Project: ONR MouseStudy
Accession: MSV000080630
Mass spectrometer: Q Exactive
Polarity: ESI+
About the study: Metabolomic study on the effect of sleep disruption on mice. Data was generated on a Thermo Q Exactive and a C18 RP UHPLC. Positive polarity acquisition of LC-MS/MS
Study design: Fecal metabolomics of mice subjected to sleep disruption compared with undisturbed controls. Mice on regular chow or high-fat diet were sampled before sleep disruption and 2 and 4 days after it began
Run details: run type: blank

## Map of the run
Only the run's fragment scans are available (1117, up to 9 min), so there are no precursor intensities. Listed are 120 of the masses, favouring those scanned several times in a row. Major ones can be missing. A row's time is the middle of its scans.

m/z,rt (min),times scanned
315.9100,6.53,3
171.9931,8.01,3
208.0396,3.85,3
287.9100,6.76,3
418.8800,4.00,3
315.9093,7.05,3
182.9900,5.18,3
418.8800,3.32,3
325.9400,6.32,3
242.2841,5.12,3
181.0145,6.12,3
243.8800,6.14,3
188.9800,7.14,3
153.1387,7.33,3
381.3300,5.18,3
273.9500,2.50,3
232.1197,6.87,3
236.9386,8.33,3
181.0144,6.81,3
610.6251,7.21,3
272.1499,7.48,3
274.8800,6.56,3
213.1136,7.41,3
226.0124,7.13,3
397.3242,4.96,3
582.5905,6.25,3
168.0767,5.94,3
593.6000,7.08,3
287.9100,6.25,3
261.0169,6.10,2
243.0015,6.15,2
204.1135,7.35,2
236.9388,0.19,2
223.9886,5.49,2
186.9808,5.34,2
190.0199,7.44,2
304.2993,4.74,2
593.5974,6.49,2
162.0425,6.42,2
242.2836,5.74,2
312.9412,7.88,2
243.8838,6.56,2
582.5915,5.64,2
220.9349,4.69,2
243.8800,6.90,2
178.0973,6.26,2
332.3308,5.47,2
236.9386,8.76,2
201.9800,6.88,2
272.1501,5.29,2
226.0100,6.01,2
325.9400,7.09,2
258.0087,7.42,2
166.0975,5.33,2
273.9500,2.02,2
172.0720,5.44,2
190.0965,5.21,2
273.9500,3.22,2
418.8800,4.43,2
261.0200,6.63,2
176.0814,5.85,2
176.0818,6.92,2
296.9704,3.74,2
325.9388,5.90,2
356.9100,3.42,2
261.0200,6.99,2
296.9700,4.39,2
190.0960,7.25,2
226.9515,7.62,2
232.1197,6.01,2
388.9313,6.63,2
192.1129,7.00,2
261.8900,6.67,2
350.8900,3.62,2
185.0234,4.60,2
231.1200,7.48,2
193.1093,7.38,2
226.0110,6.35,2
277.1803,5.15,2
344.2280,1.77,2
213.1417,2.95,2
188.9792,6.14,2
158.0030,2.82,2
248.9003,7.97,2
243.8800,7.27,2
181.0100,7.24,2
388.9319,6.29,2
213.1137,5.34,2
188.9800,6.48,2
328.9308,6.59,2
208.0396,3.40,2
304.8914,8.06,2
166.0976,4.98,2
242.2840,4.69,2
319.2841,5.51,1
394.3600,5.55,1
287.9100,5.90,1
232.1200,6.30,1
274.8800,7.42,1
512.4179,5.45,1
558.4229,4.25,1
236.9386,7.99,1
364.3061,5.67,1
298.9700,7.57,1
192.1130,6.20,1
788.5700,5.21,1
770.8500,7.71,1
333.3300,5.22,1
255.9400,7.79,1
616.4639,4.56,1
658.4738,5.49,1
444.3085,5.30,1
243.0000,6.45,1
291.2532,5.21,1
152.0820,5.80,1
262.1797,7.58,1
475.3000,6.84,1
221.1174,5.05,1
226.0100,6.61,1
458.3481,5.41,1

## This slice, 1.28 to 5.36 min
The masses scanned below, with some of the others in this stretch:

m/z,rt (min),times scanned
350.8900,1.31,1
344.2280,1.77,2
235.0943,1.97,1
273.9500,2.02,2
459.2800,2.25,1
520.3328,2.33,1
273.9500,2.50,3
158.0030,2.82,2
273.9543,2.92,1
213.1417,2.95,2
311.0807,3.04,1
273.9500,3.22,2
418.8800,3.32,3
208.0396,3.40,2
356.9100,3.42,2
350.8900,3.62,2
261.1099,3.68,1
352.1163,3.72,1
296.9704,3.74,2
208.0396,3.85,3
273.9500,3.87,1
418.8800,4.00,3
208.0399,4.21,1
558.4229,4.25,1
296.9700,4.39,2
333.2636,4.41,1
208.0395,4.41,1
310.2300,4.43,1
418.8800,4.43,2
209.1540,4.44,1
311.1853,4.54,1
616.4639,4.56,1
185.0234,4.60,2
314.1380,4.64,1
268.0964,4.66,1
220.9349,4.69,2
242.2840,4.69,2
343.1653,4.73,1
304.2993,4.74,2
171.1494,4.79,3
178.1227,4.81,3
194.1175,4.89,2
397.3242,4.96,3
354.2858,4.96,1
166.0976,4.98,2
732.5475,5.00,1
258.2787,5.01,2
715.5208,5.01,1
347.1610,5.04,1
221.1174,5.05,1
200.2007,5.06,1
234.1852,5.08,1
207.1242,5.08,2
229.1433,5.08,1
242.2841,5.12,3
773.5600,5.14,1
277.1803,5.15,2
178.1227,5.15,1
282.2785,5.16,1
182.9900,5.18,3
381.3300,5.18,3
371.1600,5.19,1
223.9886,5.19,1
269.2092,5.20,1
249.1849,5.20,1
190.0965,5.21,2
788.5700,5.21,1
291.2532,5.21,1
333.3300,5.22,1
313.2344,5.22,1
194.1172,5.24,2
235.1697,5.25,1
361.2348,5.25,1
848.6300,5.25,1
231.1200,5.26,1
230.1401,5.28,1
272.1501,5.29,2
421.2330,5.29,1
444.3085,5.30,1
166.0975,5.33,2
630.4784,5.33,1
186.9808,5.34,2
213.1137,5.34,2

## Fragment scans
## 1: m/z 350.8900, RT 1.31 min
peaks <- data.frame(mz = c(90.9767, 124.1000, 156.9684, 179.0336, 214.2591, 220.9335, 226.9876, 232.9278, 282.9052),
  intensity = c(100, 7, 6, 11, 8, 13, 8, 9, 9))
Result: Likely inorganic or metal-containing ion.

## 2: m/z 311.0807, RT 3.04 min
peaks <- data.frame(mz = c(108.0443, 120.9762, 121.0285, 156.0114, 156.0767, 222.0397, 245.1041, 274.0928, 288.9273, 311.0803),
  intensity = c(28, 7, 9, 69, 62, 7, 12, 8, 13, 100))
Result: [M+H]+ of C12H14N4O4S, probably Sulfadimethoxine, COc1cc(NS(=O)(=O)c2ccc(N)cc2)nc(OC)n1.
Possible structures for C12H14N4O4S [M+H]+ (probability): Sulfadimethoxine, COc1cc(NS(=O)(=O)c2ccc(N)cc2)nc(OC)n1 75% | sulphamoprine, COc1cc(OC)nc(NS(=O)(=O)c2ccc(N)cc2)n1 9% | Sulfadoxine, COc1ncnc(NS(=O)(=O)c2ccc(N)cc2)c1OC 5% | not listed 11%
Peaks: m/z 311.0803 precursor | m/z 245.1041 C12H13N4O2+ (loss of H2O2S) | m/z 222.0397 C8H6N4O4+• | m/z 156.0767 C6H10N3O2+ | m/z 156.0114 C6H6NO2S+ | m/z 121.0285 C7H5O2+ | m/z 108.0443 C6H6NO+

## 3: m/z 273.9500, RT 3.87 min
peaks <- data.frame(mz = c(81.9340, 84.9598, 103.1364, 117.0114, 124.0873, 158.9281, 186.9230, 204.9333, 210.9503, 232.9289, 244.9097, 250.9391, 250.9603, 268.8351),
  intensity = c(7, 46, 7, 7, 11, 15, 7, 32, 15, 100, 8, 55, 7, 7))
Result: Likely inorganic or metal-containing ion.

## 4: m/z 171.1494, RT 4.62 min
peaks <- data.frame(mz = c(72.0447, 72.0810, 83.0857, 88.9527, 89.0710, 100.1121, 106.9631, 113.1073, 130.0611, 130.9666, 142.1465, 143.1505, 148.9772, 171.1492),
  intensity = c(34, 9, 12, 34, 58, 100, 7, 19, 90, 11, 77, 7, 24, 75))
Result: Ion C9H19N2O+, likely [M+H]+ of C9H18N2O; structure open.
Peaks: m/z 171.1492 precursor | m/z 113.1073 C6H13N2+ (loss of C3H6O) | m/z 100.1121 C6H14N+ (loss of C3H5NO) | m/z 89.0710 C3H9N2O+ (loss of C6H10) | m/z 83.0857 C6H11+ (loss of C3H8N2O) | m/z 72.0810 C4H10N+ (loss of C5H9NO) | m/z 72.0447 C3H6NO+ (loss of C6H13N)

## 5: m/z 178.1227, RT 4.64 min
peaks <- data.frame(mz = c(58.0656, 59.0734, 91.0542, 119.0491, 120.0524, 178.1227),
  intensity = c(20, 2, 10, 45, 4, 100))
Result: Composition C11H16NO+; not identified further. Likely class: Benzene and substituted derivatives.
Possible structures for C11H16NO [M]+ (probability): (3-formylphenyl)methyl-trimethylazanium, C[N+](C)(C)Cc1cccc(C=O)c1 34% | (2-formylphenyl)methyl-trimethylazanium, C[N+](C)(C)Cc1ccccc1C=O 27% | trimethyl(phenacyl)azanium, C[N+](C)(C)CC(=O)c1ccccc1 16% | (4-formylphenyl)methyl-trimethylazanium, C[N+](C)(C)Cc1ccc(C=O)cc1 4% | not listed 19%
Peaks: m/z 178.1227 precursor | m/z 119.0491 C8H7O+ (loss of C3H9N) | m/z 91.0542 C7H7+ (loss of C4H9NO) | m/z 58.0656 C3H8N+

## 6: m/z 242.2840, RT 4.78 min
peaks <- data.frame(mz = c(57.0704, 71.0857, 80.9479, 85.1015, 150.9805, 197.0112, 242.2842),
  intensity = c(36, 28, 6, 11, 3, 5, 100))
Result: Composition C16H36N+; not identified further. Likely class: Organonitrogen compounds.
Peaks: m/z 242.2842 precursor | m/z 85.1015 C6H13+ | m/z 71.0857 C5H11+ | m/z 57.0704 C4H9+

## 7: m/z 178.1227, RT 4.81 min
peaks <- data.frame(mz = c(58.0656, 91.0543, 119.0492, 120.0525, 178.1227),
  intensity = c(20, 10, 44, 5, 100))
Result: Composition C11H16NO+; not identified further. Likely class: Benzene and substituted derivatives.
Possible structures for C11H16NO [M]+ (probability): (3-formylphenyl)methyl-trimethylazanium, C[N+](C)(C)Cc1cccc(C=O)c1 34% | (2-formylphenyl)methyl-trimethylazanium, C[N+](C)(C)Cc1ccccc1C=O 27% | trimethyl(phenacyl)azanium, C[N+](C)(C)CC(=O)c1ccccc1 16% | (4-formylphenyl)methyl-trimethylazanium, C[N+](C)(C)Cc1ccc(C=O)cc1 4% | not listed 19%
Peaks: m/z 178.1227 precursor | m/z 119.0492 C8H7O+ (loss of C3H9N) | m/z 91.0543 C7H7+ (loss of C4H9NO) | m/z 58.0656 C3H8N+

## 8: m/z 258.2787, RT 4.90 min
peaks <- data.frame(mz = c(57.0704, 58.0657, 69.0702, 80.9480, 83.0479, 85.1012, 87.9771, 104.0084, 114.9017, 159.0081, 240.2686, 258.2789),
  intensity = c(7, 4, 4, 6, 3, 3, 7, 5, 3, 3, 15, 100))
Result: Composition C16H36NO+; not identified further.
Possible structures for C16H35NO [M+H]+ (probability): 1-aminohexadecan-2-ol, CCCCCCCCCCCCCCC(O)CN 20% | not listed 80%
Peaks: m/z 258.2789 precursor | m/z 240.2686 C16H34N+ (loss of H2O) | m/z 85.1012 C6H13+ | m/z 69.0702 C5H9+ | m/z 58.0657 C3H8N+ | m/z 57.0704 C4H9+

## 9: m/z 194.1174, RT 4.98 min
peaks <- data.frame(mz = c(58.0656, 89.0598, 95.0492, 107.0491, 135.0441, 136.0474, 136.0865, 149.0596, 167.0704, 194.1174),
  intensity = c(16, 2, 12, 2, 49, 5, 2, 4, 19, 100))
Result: Composition C11H16NO2+; not identified further.
Peaks: m/z 194.1174 precursor | m/z 149.0596 C9H9O2+ (loss of C2H7N) | m/z 135.0441 C8H7O2+ (loss of C3H9N) | m/z 107.0491 C7H7O+ (loss of C4H9NO) | m/z 95.0492 C6H7O+ (loss of C5H9NO) | m/z 58.0656 C3H8N+

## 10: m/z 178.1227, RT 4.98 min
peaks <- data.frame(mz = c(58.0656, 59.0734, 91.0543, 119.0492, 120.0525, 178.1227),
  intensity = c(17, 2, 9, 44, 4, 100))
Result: Composition C11H16NO+; not identified further. Likely class: Benzene and substituted derivatives.
Possible structures for C11H16NO [M]+ (probability): (3-formylphenyl)methyl-trimethylazanium, C[N+](C)(C)Cc1cccc(C=O)c1 34% | (2-formylphenyl)methyl-trimethylazanium, C[N+](C)(C)Cc1ccccc1C=O 27% | trimethyl(phenacyl)azanium, C[N+](C)(C)CC(=O)c1ccccc1 16% | (4-formylphenyl)methyl-trimethylazanium, C[N+](C)(C)Cc1ccc(C=O)cc1 4% | not listed 19%
Peaks: m/z 178.1227 precursor | m/z 119.0492 C8H7O+ (loss of C3H9N) | m/z 91.0543 C7H7+ (loss of C4H9NO) | m/z 58.0656 C3H8N+

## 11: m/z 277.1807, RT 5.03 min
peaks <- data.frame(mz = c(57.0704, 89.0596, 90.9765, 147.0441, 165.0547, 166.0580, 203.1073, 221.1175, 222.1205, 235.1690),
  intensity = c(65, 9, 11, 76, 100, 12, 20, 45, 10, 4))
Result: [M+H]+ of C17H24O3, probably 3,5-Di-tert-butyl-4-hydroxycinnamic acid, (E)-, CC(C)(C)c1cc(C=CC(=O)O)cc(C(C)(C)C)c1O. Likely class: Cinnamic acids and derivatives.
Possible structures for C17H24O3 [M+H]+ (probability): 3,5-Di-tert-butyl-4-hydroxycinnamic acid, (E)-, CC(C)(C)c1cc(C=CC(=O)O)cc(C(C)(C)C)c1O 71% | 6,8-ditert-butyl-2-hydroxy-2,3-dihydrochromen-4-one, CC(C)(C)c1cc2c(c(C(C)(C)C)c1)OC(O)CC2=O 4% | not listed 25%
Peaks: m/z 235.1690 C15H23O2+ (loss of C2H2O) | m/z 221.1175 C13H17O3+ (loss of C4H8) | m/z 203.1073 C13H15O2+ (loss of C4H10O) | m/z 165.0547 C9H9O3+ | m/z 147.0441 C9H7O2+ coumaroyl acylium | m/z 57.0704 C4H9+

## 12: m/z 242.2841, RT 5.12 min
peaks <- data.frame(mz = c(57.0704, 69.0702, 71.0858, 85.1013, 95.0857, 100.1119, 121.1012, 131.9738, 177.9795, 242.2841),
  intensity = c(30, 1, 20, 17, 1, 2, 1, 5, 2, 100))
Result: Composition C16H36N+; not identified further. Likely class: Organonitrogen compounds.
Peaks: m/z 242.2841 precursor | m/z 100.1119 C6H14N+ | m/z 85.1013 C6H13+ | m/z 71.0858 C5H11+ | m/z 69.0702 C5H9+ | m/z 57.0704 C4H9+

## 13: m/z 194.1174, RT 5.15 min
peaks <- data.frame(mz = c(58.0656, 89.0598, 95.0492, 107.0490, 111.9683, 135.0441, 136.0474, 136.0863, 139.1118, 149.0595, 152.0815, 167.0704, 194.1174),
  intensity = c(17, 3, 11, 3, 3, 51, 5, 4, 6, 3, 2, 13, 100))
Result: Composition C11H16NO2+; not identified further.
Peaks: m/z 194.1174 precursor | m/z 149.0595 C9H9O2+ (loss of C2H7N) | m/z 139.1118 C9H15O+ (loss of C2HNO) | m/z 135.0441 C8H7O2+ (loss of C3H9N) | m/z 107.0490 C7H7O+ (loss of C4H9NO) | m/z 95.0492 C6H7O+ (loss of C5H9NO) | m/z 58.0656 C3H8N+

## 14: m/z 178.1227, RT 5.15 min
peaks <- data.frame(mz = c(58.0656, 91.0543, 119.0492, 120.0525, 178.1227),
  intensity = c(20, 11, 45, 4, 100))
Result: Composition C11H16NO+; not identified further.
Possible structures for C11H16NO [M]+ (probability): (3-formylphenyl)methyl-trimethylazanium, C[N+](C)(C)Cc1cccc(C=O)c1 34% | (2-formylphenyl)methyl-trimethylazanium, C[N+](C)(C)Cc1ccccc1C=O 27% | trimethyl(phenacyl)azanium, C[N+](C)(C)CC(=O)c1ccccc1 16% | (4-formylphenyl)methyl-trimethylazanium, C[N+](C)(C)Cc1ccc(C=O)cc1 4% | not listed 19%
Peaks: m/z 178.1227 precursor | m/z 119.0492 C8H7O+ (loss of C3H9N) | m/z 91.0543 C7H7+ (loss of C4H9NO) | m/z 58.0656 C3H8N+

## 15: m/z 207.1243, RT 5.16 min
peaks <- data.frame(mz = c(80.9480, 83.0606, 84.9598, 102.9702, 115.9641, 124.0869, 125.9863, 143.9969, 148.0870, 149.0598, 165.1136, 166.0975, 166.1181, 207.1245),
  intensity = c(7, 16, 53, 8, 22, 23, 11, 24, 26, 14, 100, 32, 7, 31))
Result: Composition C10H15N4O+; not identified further.
Peaks: m/z 207.1245 precursor | m/z 166.0975 C8H12N3O+ (loss of C2H3N) | m/z 165.1136 C8H13N4+ (loss of C2H2O) | m/z 148.0870 C8H10N3+ (loss of C2H5NO) | m/z 124.0869 C6H10N3+ (loss of C4H5NO) | m/z 83.0606 C4H7N2+

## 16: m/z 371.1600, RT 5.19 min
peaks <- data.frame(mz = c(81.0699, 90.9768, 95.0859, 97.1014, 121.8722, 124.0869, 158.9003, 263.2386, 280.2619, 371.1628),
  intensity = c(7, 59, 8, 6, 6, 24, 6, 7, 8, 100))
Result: Low-mass fragments fit 97.1014 C7H13+, 95.0859 C7H11+, 81.0699 C6H9+.

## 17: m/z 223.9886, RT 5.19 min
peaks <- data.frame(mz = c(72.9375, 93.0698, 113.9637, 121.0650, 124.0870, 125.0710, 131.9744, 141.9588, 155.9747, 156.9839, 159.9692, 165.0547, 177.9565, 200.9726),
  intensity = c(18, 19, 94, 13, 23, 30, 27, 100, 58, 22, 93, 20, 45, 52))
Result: Likely inorganic or metal-containing ion.

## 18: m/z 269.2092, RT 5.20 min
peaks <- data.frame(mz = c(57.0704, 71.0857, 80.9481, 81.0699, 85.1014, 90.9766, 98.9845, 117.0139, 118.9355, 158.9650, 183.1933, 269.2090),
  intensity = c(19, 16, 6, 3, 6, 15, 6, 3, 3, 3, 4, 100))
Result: Low-mass fragments fit 85.1014 C6H13+, 81.0699 C6H9+, 71.0857 C5H11+, 57.0704 C4H9+.

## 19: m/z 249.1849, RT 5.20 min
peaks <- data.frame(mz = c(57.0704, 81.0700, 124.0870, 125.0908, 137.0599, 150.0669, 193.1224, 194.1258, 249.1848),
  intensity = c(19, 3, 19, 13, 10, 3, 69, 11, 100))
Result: [M+H]+ of C16H24O2, probably 3',5'-Bis(tert-butyl)-4'-hydroxyacetophenone, CC(=O)c1cc(C(C)(C)C)c(O)c(C(C)(C)C)c1.
Possible structures for C16H24O2 [M+H]+ (probability): 3',5'-Bis(tert-butyl)-4'-hydroxyacetophenone, CC(=O)c1cc(C(C)(C)C)c(O)c(C(C)(C)C)c1 71% | methyl 3,5-ditert-butylbenzoate, COC(=O)c1cc(C(C)(C)C)cc(C(C)(C)C)c1 6% | 3,5-ditert-butyl-2-methoxybenzaldehyde, COc1c(C=O)cc(C(C)(C)C)cc1C(C)(C)C 4% | not listed 19%
Peaks: m/z 249.1848 precursor | m/z 193.1224 C12H17O2+ (loss of C4H8) | m/z 137.0599 C8H9O2+ | m/z 81.0700 C6H9+ | m/z 57.0704 C4H9+

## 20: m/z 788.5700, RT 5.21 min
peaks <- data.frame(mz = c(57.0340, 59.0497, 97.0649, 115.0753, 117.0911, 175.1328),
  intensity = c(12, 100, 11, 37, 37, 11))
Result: Tentative composition C39H82NO14+.
Peaks: m/z 175.1328 C9H19O3+ | m/z 117.0911 C6H13O2+ | m/z 115.0753 C6H11O2+ | m/z 97.0649 C6H9O+ | m/z 59.0497 C3H7O+ | m/z 57.0340 C3H5O+

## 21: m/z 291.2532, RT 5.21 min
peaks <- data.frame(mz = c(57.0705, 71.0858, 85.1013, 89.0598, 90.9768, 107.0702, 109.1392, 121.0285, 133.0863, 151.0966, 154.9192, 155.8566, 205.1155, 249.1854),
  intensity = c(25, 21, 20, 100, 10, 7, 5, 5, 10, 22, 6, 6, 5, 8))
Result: [M+H]+ of C16H34O4; probably 2-[2-(2-decoxyethoxy)ethoxy]ethanol, CCCCCCCCCCOCCOCCOCCO or a near isomer. Likely class: Organooxygen compounds.
Peaks: m/z 151.0966 C6H15O4+ | m/z 107.0702 C4H11O3+ | m/z 85.1013 C6H13+ | m/z 71.0858 C5H11+ | m/z 57.0705 C4H9+

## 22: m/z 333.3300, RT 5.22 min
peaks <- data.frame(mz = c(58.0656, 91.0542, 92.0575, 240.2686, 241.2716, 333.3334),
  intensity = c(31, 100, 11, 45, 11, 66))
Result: Low-mass fragments fit 91.0542 C7H7+, 58.0656 C3H8N+.

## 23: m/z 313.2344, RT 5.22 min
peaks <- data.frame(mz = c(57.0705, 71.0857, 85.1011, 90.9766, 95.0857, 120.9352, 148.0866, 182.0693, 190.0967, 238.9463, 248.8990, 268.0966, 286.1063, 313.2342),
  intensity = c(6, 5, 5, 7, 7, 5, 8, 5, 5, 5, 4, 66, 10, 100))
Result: Elutes with scan 21, and together they fit one molecule, C16H34O4, as [M+H]+ there and [M+Na]+ here. So this ion is probably C16H34NaO4+.

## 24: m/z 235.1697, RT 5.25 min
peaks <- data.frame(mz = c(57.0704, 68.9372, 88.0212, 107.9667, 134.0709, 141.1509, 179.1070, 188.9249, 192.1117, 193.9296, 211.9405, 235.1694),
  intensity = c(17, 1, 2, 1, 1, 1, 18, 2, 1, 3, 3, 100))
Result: [M+H]+ of C15H22O2; best candidate, uncertain: 3,5-Ditert-butyl-4-hydroxybenzaldehyde, CC(C)(C)c1cc(C=O)cc(C(C)(C)C)c1O. This scan alone may not settle the call.
Possible structures for C15H22O2 [M+H]+ (probability): 3,5-Ditert-butyl-4-hydroxybenzaldehyde, CC(C)(C)c1cc(C=O)cc(C(C)(C)C)c1O 65% | 3,5-Di-tert-butylsalicylaldehyde, CC(C)(C)c1cc(C=O)c(O)c(C(C)(C)C)c1 17% | 3,5-Di-tert-butylbenzoic acid, CC(C)(C)c1cc(C(=O)O)cc(C(C)(C)C)c1 3% | not listed 15%
Peaks: m/z 235.1694 precursor | m/z 179.1070 C11H15O2+ (loss of C4H8) | m/z 57.0704 C4H9+

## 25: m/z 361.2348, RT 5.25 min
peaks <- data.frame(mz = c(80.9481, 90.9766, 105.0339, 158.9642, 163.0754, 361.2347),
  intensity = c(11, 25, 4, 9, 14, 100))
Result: Tentative composition C20H34NaO4+. This scan alone may not settle the call.

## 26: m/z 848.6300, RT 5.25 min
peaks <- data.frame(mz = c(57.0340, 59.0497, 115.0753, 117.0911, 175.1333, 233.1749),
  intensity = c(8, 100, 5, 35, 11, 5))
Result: [M+NH4]+ of C42H86O15, probably CC(O)COC(C)COC(C)COC(C)COC(C)COC(C)COC(C)COC(C)COC(C)COC(C)COC(C)COC(C)COC(C)COC(C)CO.
Possible structures for C42H86O15 [M+NH4]+ (probability): CC(O)COC(C)COC(C)COC(C)COC(C)COC(C)COC(C)COC(C)COC(C)COC(C)COC(C)COC(C)COC(C)COC(C)CO 77% | not listed 23%
Peaks: m/z 233.1749 C12H25O4+ | m/z 175.1333 C9H19O3+ | m/z 117.0911 C6H13O2+ | m/z 115.0753 C6H11O2+ | m/z 59.0497 C3H7O+ | m/z 57.0340 C3H5O+

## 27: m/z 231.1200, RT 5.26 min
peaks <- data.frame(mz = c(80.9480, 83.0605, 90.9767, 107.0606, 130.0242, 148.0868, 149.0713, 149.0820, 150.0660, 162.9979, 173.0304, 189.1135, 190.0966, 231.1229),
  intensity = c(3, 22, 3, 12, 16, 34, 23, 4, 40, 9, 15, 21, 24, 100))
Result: Low-mass fragments fit 107.0606 C6H7N2+, 83.0605 C4H7N2+.

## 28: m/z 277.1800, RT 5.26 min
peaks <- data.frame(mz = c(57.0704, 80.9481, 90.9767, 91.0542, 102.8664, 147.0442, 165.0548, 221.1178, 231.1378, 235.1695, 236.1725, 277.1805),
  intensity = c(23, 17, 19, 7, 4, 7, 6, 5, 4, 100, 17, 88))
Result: Composition C17H25O3+; not identified further.
Possible structures for C17H24O3 [M+H]+ (probability): C=C(C)COc1cc(C)c(OC(C)=O)c(C(C)(C)C)c1 11% | (2,6-ditert-butyl-4-formylphenyl) acetate, CC(=O)Oc1c(C(C)(C)C)cc(C=O)cc1C(C)(C)C 5% | C=C(C)Cc1c(O)cc(C(C)(C)C)c(OC(C)=O)c1C 5% | not listed 79%
Peaks: m/z 277.1805 precursor | m/z 235.1695 C15H23O2+ (loss of C2H2O) | m/z 231.1378 C15H19O2+ (loss of C2H6O) | m/z 221.1178 C13H17O3+ (loss of C4H8) | m/z 165.0548 C9H9O3+ | m/z 147.0442 C9H7O2+ | m/z 91.0542 C7H7+ | m/z 57.0704 C4H9+

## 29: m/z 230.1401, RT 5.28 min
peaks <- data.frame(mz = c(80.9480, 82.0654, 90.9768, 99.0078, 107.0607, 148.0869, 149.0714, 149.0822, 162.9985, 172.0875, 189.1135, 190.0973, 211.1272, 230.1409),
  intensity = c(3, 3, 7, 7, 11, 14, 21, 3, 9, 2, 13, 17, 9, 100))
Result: Tentative composition C12H16N5+.

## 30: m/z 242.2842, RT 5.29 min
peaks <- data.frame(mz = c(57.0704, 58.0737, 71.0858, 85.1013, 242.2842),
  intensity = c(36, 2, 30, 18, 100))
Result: Composition C16H36N+; not identified further. Likely class: Organonitrogen compounds.
Peaks: m/z 242.2842 precursor | m/z 85.1013 C6H13+ | m/z 71.0858 C5H11+ | m/z 57.0704 C4H9+

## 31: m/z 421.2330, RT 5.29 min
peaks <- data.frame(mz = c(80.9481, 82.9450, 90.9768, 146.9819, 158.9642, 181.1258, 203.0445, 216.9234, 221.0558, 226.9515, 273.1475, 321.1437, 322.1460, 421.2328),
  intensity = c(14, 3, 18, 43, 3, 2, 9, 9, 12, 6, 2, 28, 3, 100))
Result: [M+Na]+ of C18H39O7P, probably Tri(butoxyethyl)phosphate, CCCCOCCOP(=O)(OCCOCCCC)OCCOCCCC.
Possible structures for C18H39O7P [M+Na]+ (probability): Tri(butoxyethyl)phosphate, CCCCOCCOP(=O)(OCCOCCCC)OCCOCCCC 87% | not listed 13%
Peaks: m/z 421.2328 precursor | m/z 321.1437 C12H27NaO6P+ | m/z 221.0558 C6H15NaO5P+ | m/z 203.0445 C6H13NaO4P+ | m/z 146.9819 C2H5NaO4P+

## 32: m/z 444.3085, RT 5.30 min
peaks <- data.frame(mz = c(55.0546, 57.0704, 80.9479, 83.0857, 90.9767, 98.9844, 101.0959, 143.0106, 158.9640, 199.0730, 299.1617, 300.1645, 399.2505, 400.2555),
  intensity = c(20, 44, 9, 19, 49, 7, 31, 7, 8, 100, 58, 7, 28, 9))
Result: Ion C20H47NO7P+, likely [M+NH4]+ of C20H43O7P; structure open.
Peaks: m/z 399.2505 C18H40O7P+ (loss of C2H7N) | m/z 299.1617 C12H28O6P+ | m/z 199.0730 C6H16O5P+ | m/z 143.0106 C2H8O5P+ | m/z 101.0959 C6H13O+ | m/z 98.9844 H4O4P+ | m/z 83.0857 C6H11+ | m/z 57.0704 C4H9+ | m/z 55.0546 C4H7+

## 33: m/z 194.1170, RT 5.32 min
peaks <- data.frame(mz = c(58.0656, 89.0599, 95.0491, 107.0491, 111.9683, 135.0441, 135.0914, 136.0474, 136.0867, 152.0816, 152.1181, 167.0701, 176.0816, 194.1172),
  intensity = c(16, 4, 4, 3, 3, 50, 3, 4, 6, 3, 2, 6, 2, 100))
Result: Composition C11H16NO2+; not identified further.
Possible structures for C11H16NO2 [M]+ (probability): (4-carboxyphenyl)methyl-trimethylazanium, C[N+](C)(C)Cc1ccc(C(=O)O)cc1 41% | not listed 59%
Peaks: m/z 194.1172 precursor | m/z 135.0441 C8H7O2+ (loss of C3H9N) | m/z 107.0491 C7H7O+ (loss of C4H9NO) | m/z 95.0491 C6H7O+ (loss of C5H9NO) | m/z 58.0656 C3H8N+

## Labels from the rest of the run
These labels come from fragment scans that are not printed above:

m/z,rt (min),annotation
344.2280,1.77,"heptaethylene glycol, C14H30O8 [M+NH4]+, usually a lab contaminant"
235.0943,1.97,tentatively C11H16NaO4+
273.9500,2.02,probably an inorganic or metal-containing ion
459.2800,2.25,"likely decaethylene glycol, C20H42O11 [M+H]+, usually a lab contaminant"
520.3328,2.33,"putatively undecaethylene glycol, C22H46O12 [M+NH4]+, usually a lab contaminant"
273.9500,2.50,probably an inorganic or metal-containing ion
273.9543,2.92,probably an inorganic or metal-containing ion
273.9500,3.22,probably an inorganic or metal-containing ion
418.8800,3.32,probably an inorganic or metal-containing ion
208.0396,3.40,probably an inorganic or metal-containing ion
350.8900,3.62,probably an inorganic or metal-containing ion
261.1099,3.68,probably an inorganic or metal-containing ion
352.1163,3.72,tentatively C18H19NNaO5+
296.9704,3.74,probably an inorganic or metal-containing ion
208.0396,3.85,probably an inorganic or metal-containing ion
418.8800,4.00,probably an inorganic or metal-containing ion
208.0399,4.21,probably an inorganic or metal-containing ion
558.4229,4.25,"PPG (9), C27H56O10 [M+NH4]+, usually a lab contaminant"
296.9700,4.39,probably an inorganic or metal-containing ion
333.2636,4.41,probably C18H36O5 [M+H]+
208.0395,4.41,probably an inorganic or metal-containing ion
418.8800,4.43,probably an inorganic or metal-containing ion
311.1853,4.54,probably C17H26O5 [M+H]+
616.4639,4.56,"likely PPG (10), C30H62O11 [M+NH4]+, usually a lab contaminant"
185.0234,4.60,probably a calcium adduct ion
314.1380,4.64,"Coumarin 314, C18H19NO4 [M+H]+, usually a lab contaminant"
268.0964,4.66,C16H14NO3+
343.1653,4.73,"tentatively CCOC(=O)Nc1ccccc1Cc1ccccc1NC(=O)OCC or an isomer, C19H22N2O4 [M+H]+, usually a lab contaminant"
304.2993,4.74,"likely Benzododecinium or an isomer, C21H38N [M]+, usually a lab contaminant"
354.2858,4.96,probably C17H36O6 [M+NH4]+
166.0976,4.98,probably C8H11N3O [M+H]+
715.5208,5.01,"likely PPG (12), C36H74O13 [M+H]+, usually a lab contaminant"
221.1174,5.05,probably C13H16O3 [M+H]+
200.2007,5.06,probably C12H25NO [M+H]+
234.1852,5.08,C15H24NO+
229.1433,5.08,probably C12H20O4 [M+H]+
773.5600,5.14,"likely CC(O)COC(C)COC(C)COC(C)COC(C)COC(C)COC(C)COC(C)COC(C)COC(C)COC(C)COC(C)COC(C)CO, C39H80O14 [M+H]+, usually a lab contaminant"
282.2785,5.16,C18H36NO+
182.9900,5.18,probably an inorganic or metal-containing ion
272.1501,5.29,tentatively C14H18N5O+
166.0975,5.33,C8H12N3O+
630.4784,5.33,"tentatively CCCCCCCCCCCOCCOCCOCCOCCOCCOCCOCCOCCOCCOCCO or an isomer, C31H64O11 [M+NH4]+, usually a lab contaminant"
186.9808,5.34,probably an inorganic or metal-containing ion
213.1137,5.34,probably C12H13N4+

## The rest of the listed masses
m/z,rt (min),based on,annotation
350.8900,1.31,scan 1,probably an inorganic or metal-containing ion
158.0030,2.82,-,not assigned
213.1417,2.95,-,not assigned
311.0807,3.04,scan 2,"likely Sulfadimethoxine, C12H14N4O4S [M+H]+, often an added standard"
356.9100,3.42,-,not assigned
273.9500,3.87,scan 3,probably an inorganic or metal-containing ion
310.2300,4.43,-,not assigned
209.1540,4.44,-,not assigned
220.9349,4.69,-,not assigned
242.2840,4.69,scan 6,C16H36N+
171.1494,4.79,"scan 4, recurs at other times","probably C9H18N2O [M+H]+ (perhaps background, or a peak's tail)"
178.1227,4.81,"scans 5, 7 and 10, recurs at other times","C11H16NO+ (perhaps background, or a peak's tail)"
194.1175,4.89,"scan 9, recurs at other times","C11H16NO2+ (perhaps background, or a peak's tail)"
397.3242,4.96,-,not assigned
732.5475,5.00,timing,"probably [M+NH4]+ of the molecule that gives 715.5208 (likely PPG (12)), usually a lab contaminant"
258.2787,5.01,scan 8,C16H36NO+
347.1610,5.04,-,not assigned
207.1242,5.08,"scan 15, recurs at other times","C10H15N4O+ (perhaps background, or a peak's tail)"
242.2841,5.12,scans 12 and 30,C16H36N+
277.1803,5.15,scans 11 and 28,"likely 3,5-Di-tert-butyl-4-hydroxycinnamic acid, (E)-, C17H24O3 [M+H]+, usually a lab contaminant"
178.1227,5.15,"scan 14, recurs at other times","C11H16NO+ (perhaps background, or a peak's tail)"
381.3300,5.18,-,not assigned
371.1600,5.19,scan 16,not assigned
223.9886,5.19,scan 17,probably an inorganic or metal-containing ion
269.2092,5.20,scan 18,not assigned
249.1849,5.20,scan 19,"likely 3',5'-Bis(tert-butyl)-4'-hydroxyacetophenone, C16H24O2 [M+H]+, usually a lab contaminant"
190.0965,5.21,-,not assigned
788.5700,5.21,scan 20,tentatively C39H82NO14+
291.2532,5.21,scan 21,"likely 2-[2-(2-decoxyethoxy)ethoxy]ethanol or an isomer, C16H34O4 [M+H]+, usually a lab contaminant"
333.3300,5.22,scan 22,not assigned
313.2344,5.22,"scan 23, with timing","probably [M+Na]+ of the molecule that gives 291.2532 (likely 2-[2-(2-decoxyethoxy)ethoxy]ethanol or an isomer), usually a lab contaminant"
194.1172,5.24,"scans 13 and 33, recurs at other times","C11H16NO2+ (perhaps background, or a peak's tail)"
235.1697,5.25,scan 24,"tentatively 3,5-Ditert-butyl-4-hydroxybenzaldehyde, C15H22O2 [M+H]+, usually a lab contaminant"
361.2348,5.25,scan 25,tentatively C20H34NaO4+
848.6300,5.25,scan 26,"likely CC(O)COC(C)COC(C)COC(C)COC(C)COC(C)COC(C)COC(C)COC(C)COC(C)COC(C)COC(C)COC(C)COC(C)CO, C42H86O15 [M+NH4]+, usually a lab contaminant"
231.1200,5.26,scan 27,not assigned
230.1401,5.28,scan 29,tentatively C12H16N5+
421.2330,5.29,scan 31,"likely Tri(butoxyethyl)phosphate, C18H39O7P [M+Na]+, usually a lab contaminant"
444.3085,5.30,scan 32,probably C20H43O7P [M+NH4]+

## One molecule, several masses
- At 5.01 min, 2 masses probably come from one molecule, likely PPG (12) (C36H74O13), usually a lab contaminant: 715.5208 [M+H]+ and 732.5475 [M+NH4]+.
- At 5.21 min, 2 masses probably come from one molecule, likely 2-[2-(2-decoxyethoxy)ethoxy]ethanol or an isomer (C16H34O4), usually a lab contaminant: 291.2532 [M+H]+ and 313.2344 [M+Na]+.